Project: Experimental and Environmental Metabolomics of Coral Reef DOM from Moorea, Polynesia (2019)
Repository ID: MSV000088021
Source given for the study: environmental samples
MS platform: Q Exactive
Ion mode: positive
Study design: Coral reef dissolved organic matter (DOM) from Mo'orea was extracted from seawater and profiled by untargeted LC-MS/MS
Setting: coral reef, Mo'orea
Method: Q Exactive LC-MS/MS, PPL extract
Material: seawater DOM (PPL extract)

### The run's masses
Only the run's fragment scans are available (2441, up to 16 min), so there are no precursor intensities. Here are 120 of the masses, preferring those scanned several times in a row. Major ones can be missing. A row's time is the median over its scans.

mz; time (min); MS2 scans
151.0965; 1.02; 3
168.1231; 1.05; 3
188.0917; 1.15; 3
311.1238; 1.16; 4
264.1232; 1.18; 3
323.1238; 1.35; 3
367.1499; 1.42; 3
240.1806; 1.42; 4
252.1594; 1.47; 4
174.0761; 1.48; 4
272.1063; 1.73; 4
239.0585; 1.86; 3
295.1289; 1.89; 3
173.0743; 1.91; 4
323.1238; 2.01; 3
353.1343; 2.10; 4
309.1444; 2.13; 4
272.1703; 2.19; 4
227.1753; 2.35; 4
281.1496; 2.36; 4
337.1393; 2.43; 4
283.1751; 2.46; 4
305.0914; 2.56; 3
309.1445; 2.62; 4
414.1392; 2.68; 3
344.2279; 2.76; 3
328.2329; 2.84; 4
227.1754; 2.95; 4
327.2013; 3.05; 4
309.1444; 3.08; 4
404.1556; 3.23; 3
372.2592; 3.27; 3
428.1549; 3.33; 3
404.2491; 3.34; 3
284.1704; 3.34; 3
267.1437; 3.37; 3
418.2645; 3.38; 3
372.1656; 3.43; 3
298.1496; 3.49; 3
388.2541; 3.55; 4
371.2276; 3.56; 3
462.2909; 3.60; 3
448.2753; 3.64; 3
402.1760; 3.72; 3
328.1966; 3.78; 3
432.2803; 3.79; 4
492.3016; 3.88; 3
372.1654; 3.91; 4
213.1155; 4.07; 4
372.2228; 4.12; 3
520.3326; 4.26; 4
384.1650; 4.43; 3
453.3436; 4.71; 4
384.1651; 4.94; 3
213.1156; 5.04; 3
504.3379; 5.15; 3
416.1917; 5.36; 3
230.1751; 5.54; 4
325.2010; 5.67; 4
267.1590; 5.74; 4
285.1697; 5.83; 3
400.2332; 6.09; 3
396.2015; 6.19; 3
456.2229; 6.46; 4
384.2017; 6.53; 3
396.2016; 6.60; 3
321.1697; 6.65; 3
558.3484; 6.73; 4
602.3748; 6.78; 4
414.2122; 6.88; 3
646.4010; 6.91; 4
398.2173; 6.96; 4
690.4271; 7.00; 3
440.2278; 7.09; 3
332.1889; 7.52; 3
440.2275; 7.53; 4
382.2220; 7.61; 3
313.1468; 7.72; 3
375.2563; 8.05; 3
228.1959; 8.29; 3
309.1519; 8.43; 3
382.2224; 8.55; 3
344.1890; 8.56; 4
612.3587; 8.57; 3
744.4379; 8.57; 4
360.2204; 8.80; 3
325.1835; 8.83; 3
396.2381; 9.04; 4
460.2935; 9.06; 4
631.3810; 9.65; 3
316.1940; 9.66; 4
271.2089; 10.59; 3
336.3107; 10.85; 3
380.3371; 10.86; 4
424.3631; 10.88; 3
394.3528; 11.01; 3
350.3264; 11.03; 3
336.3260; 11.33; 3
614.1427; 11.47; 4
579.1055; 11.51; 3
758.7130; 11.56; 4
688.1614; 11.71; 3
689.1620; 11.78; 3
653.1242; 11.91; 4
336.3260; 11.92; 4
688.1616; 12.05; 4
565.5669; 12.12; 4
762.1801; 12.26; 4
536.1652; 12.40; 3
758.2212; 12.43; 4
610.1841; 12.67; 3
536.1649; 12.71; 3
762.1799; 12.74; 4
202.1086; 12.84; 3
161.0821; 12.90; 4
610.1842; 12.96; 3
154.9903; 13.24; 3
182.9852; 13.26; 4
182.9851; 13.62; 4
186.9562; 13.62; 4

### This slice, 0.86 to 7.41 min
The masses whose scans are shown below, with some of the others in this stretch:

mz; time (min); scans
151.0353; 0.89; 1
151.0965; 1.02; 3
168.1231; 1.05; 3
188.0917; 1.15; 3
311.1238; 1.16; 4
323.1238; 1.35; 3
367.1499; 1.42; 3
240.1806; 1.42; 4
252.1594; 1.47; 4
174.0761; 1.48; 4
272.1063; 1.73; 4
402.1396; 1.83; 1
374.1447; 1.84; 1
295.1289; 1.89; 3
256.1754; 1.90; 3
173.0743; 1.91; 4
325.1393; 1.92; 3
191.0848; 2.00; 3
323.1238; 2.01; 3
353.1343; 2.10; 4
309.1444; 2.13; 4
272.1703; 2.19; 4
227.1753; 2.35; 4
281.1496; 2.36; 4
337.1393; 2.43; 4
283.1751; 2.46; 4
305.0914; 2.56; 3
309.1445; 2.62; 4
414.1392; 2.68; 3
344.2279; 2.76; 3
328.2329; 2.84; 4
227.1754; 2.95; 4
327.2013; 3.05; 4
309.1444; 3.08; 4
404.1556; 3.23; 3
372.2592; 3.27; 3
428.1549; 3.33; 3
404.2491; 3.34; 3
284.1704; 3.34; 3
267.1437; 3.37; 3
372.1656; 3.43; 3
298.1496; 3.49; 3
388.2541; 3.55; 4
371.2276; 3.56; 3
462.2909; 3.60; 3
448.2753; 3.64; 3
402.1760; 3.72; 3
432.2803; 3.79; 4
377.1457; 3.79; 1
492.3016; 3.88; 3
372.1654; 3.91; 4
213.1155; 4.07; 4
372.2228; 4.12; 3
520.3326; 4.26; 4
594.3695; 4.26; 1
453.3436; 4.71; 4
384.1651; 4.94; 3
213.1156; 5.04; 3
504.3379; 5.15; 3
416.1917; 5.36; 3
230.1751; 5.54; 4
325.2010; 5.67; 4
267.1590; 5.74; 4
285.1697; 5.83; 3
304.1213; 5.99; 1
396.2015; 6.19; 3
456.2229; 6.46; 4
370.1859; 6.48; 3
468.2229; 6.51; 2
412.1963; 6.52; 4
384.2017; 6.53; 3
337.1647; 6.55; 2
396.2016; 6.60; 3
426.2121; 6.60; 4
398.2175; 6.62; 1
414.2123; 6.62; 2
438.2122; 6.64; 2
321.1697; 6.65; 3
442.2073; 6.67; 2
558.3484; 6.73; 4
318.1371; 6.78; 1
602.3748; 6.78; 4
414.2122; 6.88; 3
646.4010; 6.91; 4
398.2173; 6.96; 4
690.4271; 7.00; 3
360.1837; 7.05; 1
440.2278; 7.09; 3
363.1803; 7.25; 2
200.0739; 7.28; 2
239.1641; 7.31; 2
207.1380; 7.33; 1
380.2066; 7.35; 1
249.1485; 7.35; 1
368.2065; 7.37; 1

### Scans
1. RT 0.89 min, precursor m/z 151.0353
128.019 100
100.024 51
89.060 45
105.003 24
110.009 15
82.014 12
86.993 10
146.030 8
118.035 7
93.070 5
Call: Likely magnesium adduct ion: MgC5H7N2O2+. (p = 0.60)

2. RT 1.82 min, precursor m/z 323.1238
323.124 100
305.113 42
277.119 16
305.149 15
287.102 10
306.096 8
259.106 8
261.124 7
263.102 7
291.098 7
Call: The ion is C15H19N2O6+. (p = 0.99).
Fragment ions:
  m/z 261.124 C14H17N2O3+ (loss of CH2O3)
  m/z 263.102 C13H15N2O4+ (loss of C2H4O2)
  m/z 277.119 C14H17N2O4+ (loss of CH2O2)
  m/z 287.102 C15H15N2O4+ (loss of 2 H2O)
  m/z 291.098 C14H15N2O5+ (loss of CH4O)
  m/z 305.113 C15H17N2O5+ (loss of H2O)
  m/z 323.124 C15H19N2O6+ precursor

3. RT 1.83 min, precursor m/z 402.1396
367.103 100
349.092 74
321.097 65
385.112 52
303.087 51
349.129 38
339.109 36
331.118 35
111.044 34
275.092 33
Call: Likely formula C17H20O10 ([M+NH4]+, ion C17H24NO10+). (p = 0.97).
Fragment ions:
  m/z 111.044 C6H7O2+
  m/z 275.092 C15H15O5+
  m/z 303.087 C16H15O6+
  m/z 321.097 C16H17O7+
  m/z 339.109 C16H19O8+ (loss of CH5NO2)
  m/z 349.092 C17H17O8+ (loss of 2 H2O + NH3)
  m/z 367.103 C17H19O9+ (loss of H2O + NH3)
  m/z 385.112 C17H21O10+ (loss of NH3)

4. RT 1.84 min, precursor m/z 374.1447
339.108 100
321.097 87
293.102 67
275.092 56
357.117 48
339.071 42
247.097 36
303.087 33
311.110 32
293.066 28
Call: Likely formula C16H20O9 ([M+NH4]+, ion C16H24NO9+). (p = 0.97).
Fragment ions:
  m/z 247.097 C14H15O4+
  m/z 275.092 C15H15O5+
  m/z 293.066 C14H13O7+
  m/z 293.102 C15H17O6+
  m/z 303.087 C16H15O6+
  m/z 321.097 C16H17O7+ (loss of 2 H2O + NH3)
  m/z 339.108 C16H19O8+ (loss of H2O + NH3)
  m/z 357.117 C16H21O9+ (loss of NH3)

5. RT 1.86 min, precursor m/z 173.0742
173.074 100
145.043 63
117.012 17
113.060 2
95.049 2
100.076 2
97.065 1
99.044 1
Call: Likely formula C7H12N2OS ([M+H]+, ion C7H13N2OS+). (p = 0.95).
Fragment ions:
  m/z 117.012 C3H5N2OS+ (loss of C4H8)
  m/z 145.043 C5H9N2OS+ (loss of C2H4)
  m/z 173.074 C7H13N2OS+ precursor

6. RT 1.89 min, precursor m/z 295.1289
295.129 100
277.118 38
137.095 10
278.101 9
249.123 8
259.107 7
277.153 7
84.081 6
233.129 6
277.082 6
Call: Ion formula probably C14H19N2O5+. (p = 0.88).
Fragment ions:
  m/z 84.081 C5H10N+
  m/z 233.129 C13H17N2O2+ (loss of CH2O3)
  m/z 249.123 C13H17N2O3+ (loss of CH2O2)
  m/z 259.107 C14H15N2O3+ (loss of 2 H2O)
  m/z 277.118 C14H17N2O4+ (loss of H2O)
  m/z 295.129 C14H19N2O5+ precursor

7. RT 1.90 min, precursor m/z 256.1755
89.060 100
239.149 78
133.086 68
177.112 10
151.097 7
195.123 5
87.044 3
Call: [M+NH4]+ of C10H22O6: pentaethylene glycol, OCCOCCOCCOCCOCCO. (p = 0.91). Likely class: Organooxygen compounds.
Fragment ions:
  m/z 89.060 C4H9O2+
  m/z 133.086 C6H13O3+
  m/z 151.097 C6H15O4+
  m/z 177.112 C8H17O4+
  m/z 195.123 C8H19O5+ (loss of C2H7NO)
  m/z 239.149 C10H23O6+ (loss of NH3)
Structure candidates for C10H22O6 [M+NH4]+, most likely first:
  pentaethylene glycol, OCCOCCOCCOCCOCCO: 91%
  something else: 9%

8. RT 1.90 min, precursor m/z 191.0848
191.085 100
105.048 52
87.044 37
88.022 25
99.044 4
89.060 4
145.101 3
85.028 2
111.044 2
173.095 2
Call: Likely formula C7H14N2O2S ([M+H]+, ion C7H15N2O2S+). (p = 0.81).
Fragment ions:
  m/z 85.028 C4H5O2+
  m/z 87.044 C4H7O2+
  m/z 88.022 C3H6NS+
  m/z 99.044 C5H7O2+ (loss of C2H8N2S)
  m/z 105.048 C3H9N2S+ (loss of C4H6O2)
  m/z 111.044 C6H7O2+
  m/z 191.085 C7H15N2O2S+ precursor

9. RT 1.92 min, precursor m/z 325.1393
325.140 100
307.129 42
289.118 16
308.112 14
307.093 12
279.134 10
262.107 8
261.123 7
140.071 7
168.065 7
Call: The ion is C15H21N2O6+. (p = 0.99).
Fragment ions:
  m/z 140.071 C7H10NO2+
  m/z 168.065 C8H10NO3+
  m/z 261.123 C14H17N2O3+ (loss of CH2O2 + H2O)
  m/z 262.107 C14H16NO4+ (loss of CH5NO2)
  m/z 279.134 C14H19N2O4+ (loss of CH2O2)
  m/z 289.118 C15H17N2O4+ (loss of 2 H2O)
  m/z 307.129 C15H19N2O5+ (loss of H2O)
  m/z 325.140 C15H21N2O6+ precursor

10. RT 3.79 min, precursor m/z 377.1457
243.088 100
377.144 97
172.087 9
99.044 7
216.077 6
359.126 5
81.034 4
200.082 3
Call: Formula C17H20N4O6, ion [M+H]+. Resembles Riboflavin (O=c1nc2n(CC(O)C(O)C(O)CO)c3cc(C)c(C)cc3nc-2c(=O)[nH]1) but not peak for peak; possibly an isomer.
Fragment ions:
  m/z 81.034 C5H5O+
  m/z 99.044 C5H7O2+
  m/z 172.087 C10H10N3+
  m/z 200.082 C11H10N3O+
  m/z 216.077 C11H10N3O2+
  m/z 243.088 C12H11N4O2+
  m/z 377.144 C17H21N4O6+ precursor

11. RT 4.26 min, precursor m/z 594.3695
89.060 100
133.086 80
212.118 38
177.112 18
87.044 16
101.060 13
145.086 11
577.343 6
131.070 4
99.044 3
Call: Likely formula C25H52O14 ([M+NH4]+, ion C25H56NO14+). (p = 0.95). Likely class: Glycerolipids.
Fragment ions:
  m/z 87.044 C4H7O2+
  m/z 89.060 C4H9O2+
  m/z 101.060 C5H9O2+
  m/z 133.086 C6H13O3+
  m/z 145.086 C7H13O3+
  m/z 177.112 C8H17O4+
  m/z 577.343 C25H53O14+ (loss of NH3)
Structure candidates for C25H52O14 [M+NH4]+, most likely first:
  OCCOCCOCCOCCOCCOCCOCC(O)COCCOCCOCCOCCOCCO (in silico): 7%
  OCCOCCOCCOCCOCCOCCOCCOCCOCCOCCOCCOCC(O)CO (in silico): 5%
  COC(O)COCCOCCOCCOCCOCCOCCOCCOCCOCCOCCOCCO: 4%
  OCCOCCOCCOCCOCCOCCOCCOCC(O)COCCOCCOCCOCCO (in silico): 3%
  something else: 81%

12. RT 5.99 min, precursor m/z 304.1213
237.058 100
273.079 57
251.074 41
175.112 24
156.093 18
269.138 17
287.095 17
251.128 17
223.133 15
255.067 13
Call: Likely formula C13H18O5S ([M+NH4]+, ion C13H22NO5S+). (p = 0.97).
Fragment ions:
  m/z 156.093 C12H12+•
  m/z 175.112 C12H15O+
  m/z 223.133 C13H19O3+ (loss of H3NO2S)
  m/z 237.058 C12H13O3S+
  m/z 251.074 C13H15O3S+ (loss of 2 H2O + NH3)
  m/z 273.079 C12H17O5S+ (loss of CH5N)
  m/z 287.095 C13H19O5S+ (loss of NH3)

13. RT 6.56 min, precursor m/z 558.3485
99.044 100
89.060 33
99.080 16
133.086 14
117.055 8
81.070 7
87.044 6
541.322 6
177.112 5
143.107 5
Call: Likely formula C25H48O12 ([M+NH4]+, ion C25H52NO12+). (p = 0.97).
Fragment ions:
  m/z 81.070 C6H9+
  m/z 87.044 C4H7O2+
  m/z 89.060 C4H9O2+
  m/z 99.044 C5H7O2+
  m/z 99.080 C6H11O+
  m/z 117.055 C5H9O3+
  m/z 133.086 C6H13O3+
  m/z 143.107 C8H15O2+
  m/z 177.112 C8H17O4+
  m/z 541.322 C25H49O12+ (loss of NH3)

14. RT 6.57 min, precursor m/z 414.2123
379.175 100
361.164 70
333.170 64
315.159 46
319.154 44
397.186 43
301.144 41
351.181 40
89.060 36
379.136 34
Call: Likely formula C20H28O8 ([M+NH4]+, ion C20H32NO8+). (p = 0.93).
Fragment ions:
  m/z 89.060 C4H9O2+
  m/z 301.144 C18H21O4+
  m/z 315.159 C19H23O4+
  m/z 319.154 C18H23O5+
  m/z 333.170 C19H25O5+
  m/z 351.181 C19H27O6+ (loss of CH5NO2)
  m/z 361.164 C20H25O6+ (loss of 2 H2O + NH3)
  m/z 379.175 C20H27O7+ (loss of H2O + NH3)
  m/z 397.186 C20H29O8+ (loss of NH3)

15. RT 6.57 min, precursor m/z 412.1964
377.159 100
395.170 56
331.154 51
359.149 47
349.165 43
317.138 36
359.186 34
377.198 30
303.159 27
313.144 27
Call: Likely formula C20H26O8 ([M+NH4]+, ion C20H30NO8+). (p = 0.96).
Fragment ions:
  m/z 303.159 C18H23O4+
  m/z 313.144 C19H21O4+
  m/z 317.138 C18H21O5+
  m/z 331.154 C19H23O5+
  m/z 349.165 C19H25O6+ (loss of CH5NO2)
  m/z 359.149 C20H23O6+ (loss of 2 H2O + NH3)
  m/z 377.159 C20H25O7+ (loss of H2O + NH3)
  m/z 395.170 C20H27O8+ (loss of NH3)

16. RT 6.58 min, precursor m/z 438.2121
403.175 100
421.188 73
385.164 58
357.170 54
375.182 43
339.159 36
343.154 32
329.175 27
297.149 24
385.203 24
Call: Likely formula C22H28O8 ([M+NH4]+, ion C22H32NO8+). (p = 0.97).
Fragment ions:
  m/z 297.149 C19H21O3+
  m/z 329.175 C20H25O4+
  m/z 339.159 C21H23O4+
  m/z 343.154 C20H23O5+
  m/z 357.170 C21H25O5+
  m/z 385.164 C22H25O6+ (loss of 2 H2O + NH3)
  m/z 403.175 C22H27O7+ (loss of H2O + NH3)

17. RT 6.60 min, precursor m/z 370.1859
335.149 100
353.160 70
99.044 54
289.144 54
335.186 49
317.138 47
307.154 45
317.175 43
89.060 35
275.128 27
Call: Likely formula C18H24O7 ([M+NH4]+, ion C18H28NO7+). (p = 0.97).
Fragment ions:
  m/z 89.060 C4H9O2+
  m/z 99.044 C5H7O2+
  m/z 275.128 C16H19O4+
  m/z 289.144 C17H21O4+
  m/z 307.154 C17H23O5+ (loss of CH5NO2)
  m/z 317.138 C18H21O5+ (loss of 2 H2O + NH3)
  m/z 335.149 C18H23O6+ (loss of H2O + NH3)
  m/z 353.160 C18H25O7+ (loss of NH3)

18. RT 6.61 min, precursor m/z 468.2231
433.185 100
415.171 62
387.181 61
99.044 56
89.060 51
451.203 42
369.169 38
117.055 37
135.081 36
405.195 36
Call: Likely formula C23H30O9 ([M+NH4]+, ion C23H34NO9+). (p = 0.90).
Fragment ions:
  m/z 89.060 C4H9O2+
  m/z 99.044 C5H7O2+
  m/z 117.055 C5H9O3+
  m/z 135.081 C9H11O+
  m/z 369.169 C22H25O5+
  m/z 387.181 C22H27O6+
  m/z 433.185 C23H29O8+ (loss of H2O + NH3)

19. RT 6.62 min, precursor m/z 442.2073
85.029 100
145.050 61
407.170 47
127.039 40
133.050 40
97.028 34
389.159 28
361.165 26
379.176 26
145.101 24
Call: Likely formula C21H28O9 ([M+NH4]+, ion C21H32NO9+). (p = 0.95).
Fragment ions:
  m/z 85.029 C4H5O2+
  m/z 97.028 C5H5O2+
  m/z 127.039 C6H7O3+
  m/z 133.050 C5H9O4+
  m/z 145.050 C6H9O4+
  m/z 145.101 C11H13+
  m/z 361.165 C20H25O6+
  m/z 379.176 C20H27O7+ (loss of CH5NO2)
  m/z 389.159 C21H25O7+ (loss of 2 H2O + NH3)
  m/z 407.170 C21H27O8+ (loss of H2O + NH3)

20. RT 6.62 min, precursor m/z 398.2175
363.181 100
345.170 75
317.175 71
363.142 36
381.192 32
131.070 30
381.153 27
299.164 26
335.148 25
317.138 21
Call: Likely formula C20H28O7 ([M+NH4]+, ion C20H32NO7+). (p = 0.98).
Fragment ions:
  m/z 131.070 C6H11O3+
  m/z 299.164 C19H23O3+
  m/z 317.138 C18H21O5+
  m/z 317.175 C19H25O4+
  m/z 335.148 C18H23O6+
  m/z 345.170 C20H25O5+ (loss of 2 H2O + NH3)
  m/z 363.181 C20H27O6+ (loss of H2O + NH3)
  m/z 381.192 C20H29O7+ (loss of NH3)

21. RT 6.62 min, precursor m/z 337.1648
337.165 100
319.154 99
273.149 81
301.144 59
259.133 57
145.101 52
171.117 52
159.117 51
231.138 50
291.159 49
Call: The ion is C18H25O6+. (p = 1.00).
Fragment ions:
  m/z 145.101 C11H13+
  m/z 159.117 C12H15+
  m/z 171.117 C13H15+
  m/z 231.138 C15H19O2+
  m/z 259.133 C16H19O3+ (loss of C2H6O3)
  m/z 273.149 C17H21O3+ (loss of CH2O2 + H2O)
  m/z 291.159 C17H23O4+ (loss of CH2O2)
  m/z 301.144 C18H21O4+ (loss of 2 H2O)
  m/z 319.154 C18H23O5+ (loss of H2O)
  m/z 337.165 C18H25O6+ precursor

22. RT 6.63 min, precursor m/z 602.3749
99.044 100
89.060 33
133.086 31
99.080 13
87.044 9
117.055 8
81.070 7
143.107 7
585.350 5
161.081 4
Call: Likely formula C27H52O13 ([M+NH4]+, ion C27H56NO13+). (p = 0.97).
Fragment ions:
  m/z 81.070 C6H9+
  m/z 87.044 C4H7O2+
  m/z 89.060 C4H9O2+
  m/z 99.044 C5H7O2+
  m/z 99.080 C6H11O+
  m/z 117.055 C5H9O3+
  m/z 133.086 C6H13O3+
  m/z 143.107 C8H15O2+
  m/z 161.081 C7H13O4+
  m/z 585.350 C27H53O13+ (loss of NH3)

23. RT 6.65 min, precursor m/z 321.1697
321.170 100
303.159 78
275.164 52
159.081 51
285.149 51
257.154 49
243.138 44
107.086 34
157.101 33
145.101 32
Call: The ion is C18H25O5+. (p = 1.00).
Fragment ions:
  m/z 107.086 C8H11+
  m/z 145.101 C11H13+
  m/z 157.101 C12H13+
  m/z 159.081 C11H11O+
  m/z 243.138 C16H19O2+ (loss of C2H6O3)
  m/z 257.154 C17H21O2+ (loss of CH2O2 + H2O)
  m/z 275.164 C17H23O3+ (loss of CH2O2)
  m/z 285.149 C18H21O3+ (loss of 2 H2O)
  m/z 303.159 C18H23O4+ (loss of H2O)
  m/z 321.170 C18H25O5+ precursor

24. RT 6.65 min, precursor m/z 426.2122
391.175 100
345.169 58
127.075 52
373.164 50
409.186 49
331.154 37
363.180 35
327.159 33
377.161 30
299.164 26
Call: The ion is C21H32NO8+. (p = 1.00).
Fragment ions:
  m/z 127.075 C7H11O2+
  m/z 299.164 C19H23O3+
  m/z 327.159 C20H23O4+
  m/z 331.154 C19H23O5+
  m/z 345.169 C20H25O5+
  m/z 363.180 C20H27O6+ (loss of CH5NO2)
  m/z 373.164 C21H25O6+ (loss of 2 H2O + NH3)
  m/z 391.175 C21H27O7+ (loss of H2O + NH3)
  m/z 409.186 C21H29O8+ (loss of NH3)

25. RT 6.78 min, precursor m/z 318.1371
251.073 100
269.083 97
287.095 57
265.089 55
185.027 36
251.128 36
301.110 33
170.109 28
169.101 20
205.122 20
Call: Likely formula C14H20O5S ([M+NH4]+, ion C14H24NO5S+). (p = 0.99).
Fragment ions:
  m/z 169.101 C13H13+
  m/z 170.109 C13H14+•
  m/z 185.027 C8H9O3S+
  m/z 205.122 C13H17O2+
  m/z 251.073 C13H15O3S+
  m/z 251.128 C14H19O4+
  m/z 265.089 C14H17O3S+ (loss of 2 H2O + NH3)
  m/z 269.083 C13H17O4S+
  m/z 287.095 C13H19O5S+ (loss of CH5N)
  m/z 301.110 C14H21O5S+ (loss of NH3)

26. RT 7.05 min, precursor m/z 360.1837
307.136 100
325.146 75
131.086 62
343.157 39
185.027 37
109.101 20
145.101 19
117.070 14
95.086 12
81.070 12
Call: The ion is C17H30NO5S+. (p = 0.99).
Fragment ions:
  m/z 81.070 C6H9+
  m/z 95.086 C7H11+
  m/z 109.101 C8H13+
  m/z 117.070 C9H9+
  m/z 131.086 C10H11+
  m/z 145.101 C11H13+
  m/z 185.027 C8H9O3S+
  m/z 307.136 C17H23O3S+ (loss of 2 H2O + NH3)
  m/z 325.146 C17H25O4S+ (loss of H2O + NH3)
  m/z 343.157 C17H27O5S+ (loss of NH3)

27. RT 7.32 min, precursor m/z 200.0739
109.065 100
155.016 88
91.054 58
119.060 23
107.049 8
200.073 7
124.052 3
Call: The ion is C9H14NO2S+. (p = 1.00). Likely class: Benzene and substituted derivatives.
Fragment ions:
  m/z 91.054 C7H7+
  m/z 107.049 C7H7O+ (loss of C2H7NOS)
  m/z 109.065 C7H9O+ (loss of C2H5NOS)
  m/z 155.016 C7H7O2S+ (loss of C2H7N)
  m/z 200.073 C9H14NO2S+ precursor

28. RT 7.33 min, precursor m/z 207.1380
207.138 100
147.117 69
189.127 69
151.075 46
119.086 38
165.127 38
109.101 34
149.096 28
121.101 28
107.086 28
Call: The ion is C13H19O2+. (p = 1.00).
Fragment ions:
  m/z 107.086 C8H11+
  m/z 109.101 C8H13+ (loss of C5H6O2)
  m/z 119.086 C9H11+ (loss of C4H8O2)
  m/z 121.101 C9H13+ (loss of C4H6O2)
  m/z 147.117 C11H15+ (loss of C2H4O2)
  m/z 149.096 C10H13O+ (loss of C3H6O)
  m/z 151.075 C9H11O2+ (loss of C4H8)
  m/z 165.127 C11H17O+ (loss of C2H2O)
  m/z 189.127 C13H17O+ (loss of H2O)
  m/z 207.138 C13H19O2+ precursor

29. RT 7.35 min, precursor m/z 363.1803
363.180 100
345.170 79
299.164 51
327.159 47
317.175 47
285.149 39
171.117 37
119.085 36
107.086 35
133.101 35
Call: The ion is C20H27O6+. (p = 1.00).
Fragment ions:
  m/z 107.086 C8H11+
  m/z 119.085 C9H11+
  m/z 133.101 C10H13+
  m/z 171.117 C13H15+
  m/z 285.149 C18H21O3+ (loss of C2H6O3)
  m/z 299.164 C19H23O3+ (loss of CH2O2 + H2O)
  m/z 317.175 C19H25O4+ (loss of CH2O2)
  m/z 327.159 C20H23O4+ (loss of 2 H2O)
  m/z 345.170 C20H25O5+ (loss of H2O)
  m/z 363.180 C20H27O6+ precursor

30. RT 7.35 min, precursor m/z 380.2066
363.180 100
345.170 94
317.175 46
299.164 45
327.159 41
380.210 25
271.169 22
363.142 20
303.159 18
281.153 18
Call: Likely formula C20H26O6 ([M+NH4]+, ion C20H30NO6+). (p = 0.97).
Fragment ions:
  m/z 271.169 C18H23O2+
  m/z 281.153 C19H21O2+
  m/z 299.164 C19H23O3+
  m/z 303.159 C18H23O4+ (loss of C2H7NO2)
  m/z 317.175 C19H25O4+ (loss of CH5NO2)
  m/z 327.159 C20H23O4+ (loss of 2 H2O + NH3)
  m/z 345.170 C20H25O5+ (loss of H2O + NH3)
  m/z 363.180 C20H27O6+ (loss of NH3)
  m/z 380.210 C20H30NO6+ precursor

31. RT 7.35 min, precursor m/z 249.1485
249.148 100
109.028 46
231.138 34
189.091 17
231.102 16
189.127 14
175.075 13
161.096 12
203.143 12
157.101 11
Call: Likely formula C15H20O3 ([M+H]+, ion C15H21O3+). (p = 0.85).
Fragment ions:
  m/z 109.028 C6H5O2+
  m/z 157.101 C12H13+ (loss of C3H8O3)
  m/z 161.096 C11H13O+ (loss of C4H8O2)
  m/z 175.075 C11H11O2+ (loss of C4H10O)
  m/z 189.091 C12H13O2+ (loss of C3H8O)
  m/z 189.127 C13H17O+ (loss of C2H4O2)
  m/z 203.143 C14H19O+ (loss of CH2O2)
  m/z 231.138 C15H19O2+ (loss of H2O)
  m/z 249.148 C15H21O3+ precursor
Structure candidates for C15H20O3 [M+H]+, most likely first:
  parthenolide, C=C1C(=O)OC2C1CCC(C)=CCCC1(C)OC21: 16%
  Glechomafuran, Cc1coc2c1CC1OC1(C)CCC1OC1(C)C2: 4%
  CC12COC3c4cocc4CC(C)(O)C(C1)C3C2: 3%
  Damsin, C=C1C(=O)OC2C1CCC(C)C1CCC(=O)C12C: 3%
  something else: 74%

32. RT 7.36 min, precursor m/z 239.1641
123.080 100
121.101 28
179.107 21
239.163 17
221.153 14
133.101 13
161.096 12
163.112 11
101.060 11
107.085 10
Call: Likely formula C14H22O3 ([M+H]+, ion C14H23O3+). (p = 0.87).
Fragment ions:
  m/z 101.060 C5H9O2+
  m/z 107.085 C8H11+
  m/z 121.101 C9H13+
  m/z 123.080 C8H11O+
  m/z 133.101 C10H13+
  m/z 161.096 C11H13O+
  m/z 163.112 C11H15O+ (loss of C3H8O2)
  m/z 179.107 C11H15O2+ (loss of C3H8O)
  m/z 221.153 C14H21O2+ (loss of H2O)
  m/z 239.163 C14H23O3+ precursor

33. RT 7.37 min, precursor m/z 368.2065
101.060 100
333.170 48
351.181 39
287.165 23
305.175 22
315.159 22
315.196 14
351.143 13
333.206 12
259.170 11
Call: Likely formula C19H26O6 ([M+NH4]+, ion C19H30NO6+). (p = 0.99).
Fragment ions:
  m/z 101.060 C5H9O2+
  m/z 259.170 C17H23O2+
  m/z 287.165 C18H23O3+
  m/z 305.175 C18H25O4+ (loss of CH5NO2)
  m/z 315.159 C19H23O4+ (loss of 2 H2O + NH3)
  m/z 333.170 C19H25O5+ (loss of H2O + NH3)
  m/z 351.181 C19H27O6+ (loss of NH3)

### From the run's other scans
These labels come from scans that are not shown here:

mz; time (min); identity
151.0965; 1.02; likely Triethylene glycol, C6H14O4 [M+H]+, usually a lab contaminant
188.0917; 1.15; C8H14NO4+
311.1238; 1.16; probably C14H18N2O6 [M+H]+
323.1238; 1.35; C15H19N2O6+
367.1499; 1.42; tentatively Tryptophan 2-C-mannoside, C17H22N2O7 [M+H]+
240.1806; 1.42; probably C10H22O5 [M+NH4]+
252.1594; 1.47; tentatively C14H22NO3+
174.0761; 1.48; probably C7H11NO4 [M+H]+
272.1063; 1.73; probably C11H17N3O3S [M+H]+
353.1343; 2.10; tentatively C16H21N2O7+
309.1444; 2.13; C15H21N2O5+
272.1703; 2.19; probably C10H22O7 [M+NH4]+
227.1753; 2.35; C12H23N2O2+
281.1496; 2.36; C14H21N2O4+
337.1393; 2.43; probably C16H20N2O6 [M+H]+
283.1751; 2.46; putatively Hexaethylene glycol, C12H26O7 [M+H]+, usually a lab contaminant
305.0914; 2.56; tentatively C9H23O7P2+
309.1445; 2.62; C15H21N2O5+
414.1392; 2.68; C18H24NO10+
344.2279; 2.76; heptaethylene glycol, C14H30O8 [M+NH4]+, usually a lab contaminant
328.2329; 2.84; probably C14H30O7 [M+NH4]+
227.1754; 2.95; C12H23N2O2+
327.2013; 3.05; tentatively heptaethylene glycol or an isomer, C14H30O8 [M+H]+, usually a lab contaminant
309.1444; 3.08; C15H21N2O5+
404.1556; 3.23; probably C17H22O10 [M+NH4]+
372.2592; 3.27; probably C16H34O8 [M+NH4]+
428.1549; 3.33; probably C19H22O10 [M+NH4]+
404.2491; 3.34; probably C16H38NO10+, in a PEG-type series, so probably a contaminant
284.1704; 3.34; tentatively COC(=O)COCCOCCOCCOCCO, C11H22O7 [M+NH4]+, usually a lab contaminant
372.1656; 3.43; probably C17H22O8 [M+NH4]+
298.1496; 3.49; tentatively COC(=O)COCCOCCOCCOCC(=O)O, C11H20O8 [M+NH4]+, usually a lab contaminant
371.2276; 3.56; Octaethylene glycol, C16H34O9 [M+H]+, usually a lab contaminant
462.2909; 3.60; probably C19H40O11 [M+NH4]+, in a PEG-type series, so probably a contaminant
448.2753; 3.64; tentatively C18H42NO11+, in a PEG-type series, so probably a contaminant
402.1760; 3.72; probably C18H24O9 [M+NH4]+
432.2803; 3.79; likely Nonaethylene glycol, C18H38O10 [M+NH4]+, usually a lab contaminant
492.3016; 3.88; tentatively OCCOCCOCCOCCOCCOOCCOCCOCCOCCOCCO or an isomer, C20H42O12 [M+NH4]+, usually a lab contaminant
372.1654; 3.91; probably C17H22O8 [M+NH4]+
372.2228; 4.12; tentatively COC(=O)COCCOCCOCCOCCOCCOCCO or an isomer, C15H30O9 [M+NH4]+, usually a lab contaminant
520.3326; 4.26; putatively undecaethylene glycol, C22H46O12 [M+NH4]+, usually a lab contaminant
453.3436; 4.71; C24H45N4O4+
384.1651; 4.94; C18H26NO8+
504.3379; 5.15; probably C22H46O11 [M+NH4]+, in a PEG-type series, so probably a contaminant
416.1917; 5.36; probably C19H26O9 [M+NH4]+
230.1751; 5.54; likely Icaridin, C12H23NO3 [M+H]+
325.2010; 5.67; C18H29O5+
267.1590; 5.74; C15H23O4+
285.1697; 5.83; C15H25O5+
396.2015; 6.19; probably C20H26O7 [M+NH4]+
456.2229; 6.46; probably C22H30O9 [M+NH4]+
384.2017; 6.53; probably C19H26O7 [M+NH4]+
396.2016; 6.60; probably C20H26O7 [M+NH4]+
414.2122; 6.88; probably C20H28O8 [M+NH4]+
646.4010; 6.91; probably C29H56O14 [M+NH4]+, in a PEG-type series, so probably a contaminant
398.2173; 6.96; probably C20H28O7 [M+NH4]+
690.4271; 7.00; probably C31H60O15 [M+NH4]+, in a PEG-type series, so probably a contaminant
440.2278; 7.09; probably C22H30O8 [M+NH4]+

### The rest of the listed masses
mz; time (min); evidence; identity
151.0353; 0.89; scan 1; probably a magnesium adduct ion
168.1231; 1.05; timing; probably [M+NH4]+ of the molecule that gives 151.0965 (likely Triethylene glycol), usually a lab contaminant
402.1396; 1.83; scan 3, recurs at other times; probably C17H20O10 [M+NH4]+ (perhaps background, or a peak's tail)
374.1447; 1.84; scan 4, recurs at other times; probably C16H20O9 [M+NH4]+ (perhaps background, or a peak's tail)
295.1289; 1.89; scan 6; tentatively C14H19N2O5+
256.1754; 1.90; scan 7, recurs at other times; pentaethylene glycol, C10H22O6 [M+NH4]+, usually a lab contaminant (perhaps background, or a peak's tail)
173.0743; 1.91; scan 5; probably C7H12N2OS [M+H]+
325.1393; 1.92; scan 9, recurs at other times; C15H21N2O6+ (perhaps background, or a peak's tail)
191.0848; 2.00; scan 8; probably C7H14N2O2S [M+H]+
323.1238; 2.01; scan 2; C15H19N2O6+
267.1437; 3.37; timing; probably [M+H]+ of the molecule that gives 284.1704 (tentatively COC(=O)COCCOCCOCCOCCO), usually a lab contaminant
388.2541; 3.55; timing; probably [M+NH4]+ of the molecule that gives 371.2276 (Octaethylene glycol), usually a lab contaminant
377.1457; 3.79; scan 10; tentatively Riboflavin or an isomer, C17H20N4O6 [M+H]+
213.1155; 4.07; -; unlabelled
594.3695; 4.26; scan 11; probably C25H52O14 [M+NH4]+, in a PEG-type series, so probably a contaminant
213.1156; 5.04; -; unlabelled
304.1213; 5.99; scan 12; probably C13H18O5S [M+NH4]+
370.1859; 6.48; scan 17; probably C18H24O7 [M+NH4]+
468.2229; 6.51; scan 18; probably C23H30O9 [M+NH4]+
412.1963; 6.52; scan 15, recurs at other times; probably C20H26O8 [M+NH4]+ (perhaps background, or a peak's tail)
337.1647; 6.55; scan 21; C18H25O6+
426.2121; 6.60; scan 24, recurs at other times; C21H32NO8+ (perhaps background, or a peak's tail)
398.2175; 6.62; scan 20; probably C20H28O7 [M+NH4]+
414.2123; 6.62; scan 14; probably C20H28O8 [M+NH4]+
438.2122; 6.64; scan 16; probably C22H28O8 [M+NH4]+
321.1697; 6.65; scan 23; C18H25O5+
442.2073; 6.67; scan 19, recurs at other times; probably C21H28O9 [M+NH4]+ (perhaps background, or a peak's tail)
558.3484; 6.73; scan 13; probably C25H48O12 [M+NH4]+, in a PEG-type series, so probably a contaminant
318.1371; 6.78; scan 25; probably C14H20O5S [M+NH4]+
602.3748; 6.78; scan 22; probably C27H52O13 [M+NH4]+, in a PEG-type series, so probably a contaminant
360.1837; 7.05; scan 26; C17H30NO5S+
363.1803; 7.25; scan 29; C20H27O6+
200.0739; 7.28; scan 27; C9H14NO2S+
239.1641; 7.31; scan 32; probably C14H22O3 [M+H]+
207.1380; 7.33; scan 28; C13H19O2+
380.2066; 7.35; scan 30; probably C20H26O6 [M+NH4]+
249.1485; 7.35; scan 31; probably C15H20O3 [M+H]+
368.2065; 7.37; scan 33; probably C19H26O6 [M+NH4]+

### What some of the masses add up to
- At 1.02 min, 2 masses probably come from one molecule, likely Triethylene glycol (C6H14O4), usually a lab contaminant: 151.0965 [M+H]+ and 168.1231 [M+NH4]+.
- At 3.34 min, 2 masses probably come from one molecule, tentatively COC(=O)COCCOCCOCCOCCO (C11H22O7), usually a lab contaminant: 284.1704 [M+NH4]+ and 267.1437 [M+H]+.
- At 3.56 min, 2 masses probably come from one molecule, Octaethylene glycol (C16H34O9), usually a lab contaminant: 371.2276 [M+H]+ and 388.2541 [M+NH4]+.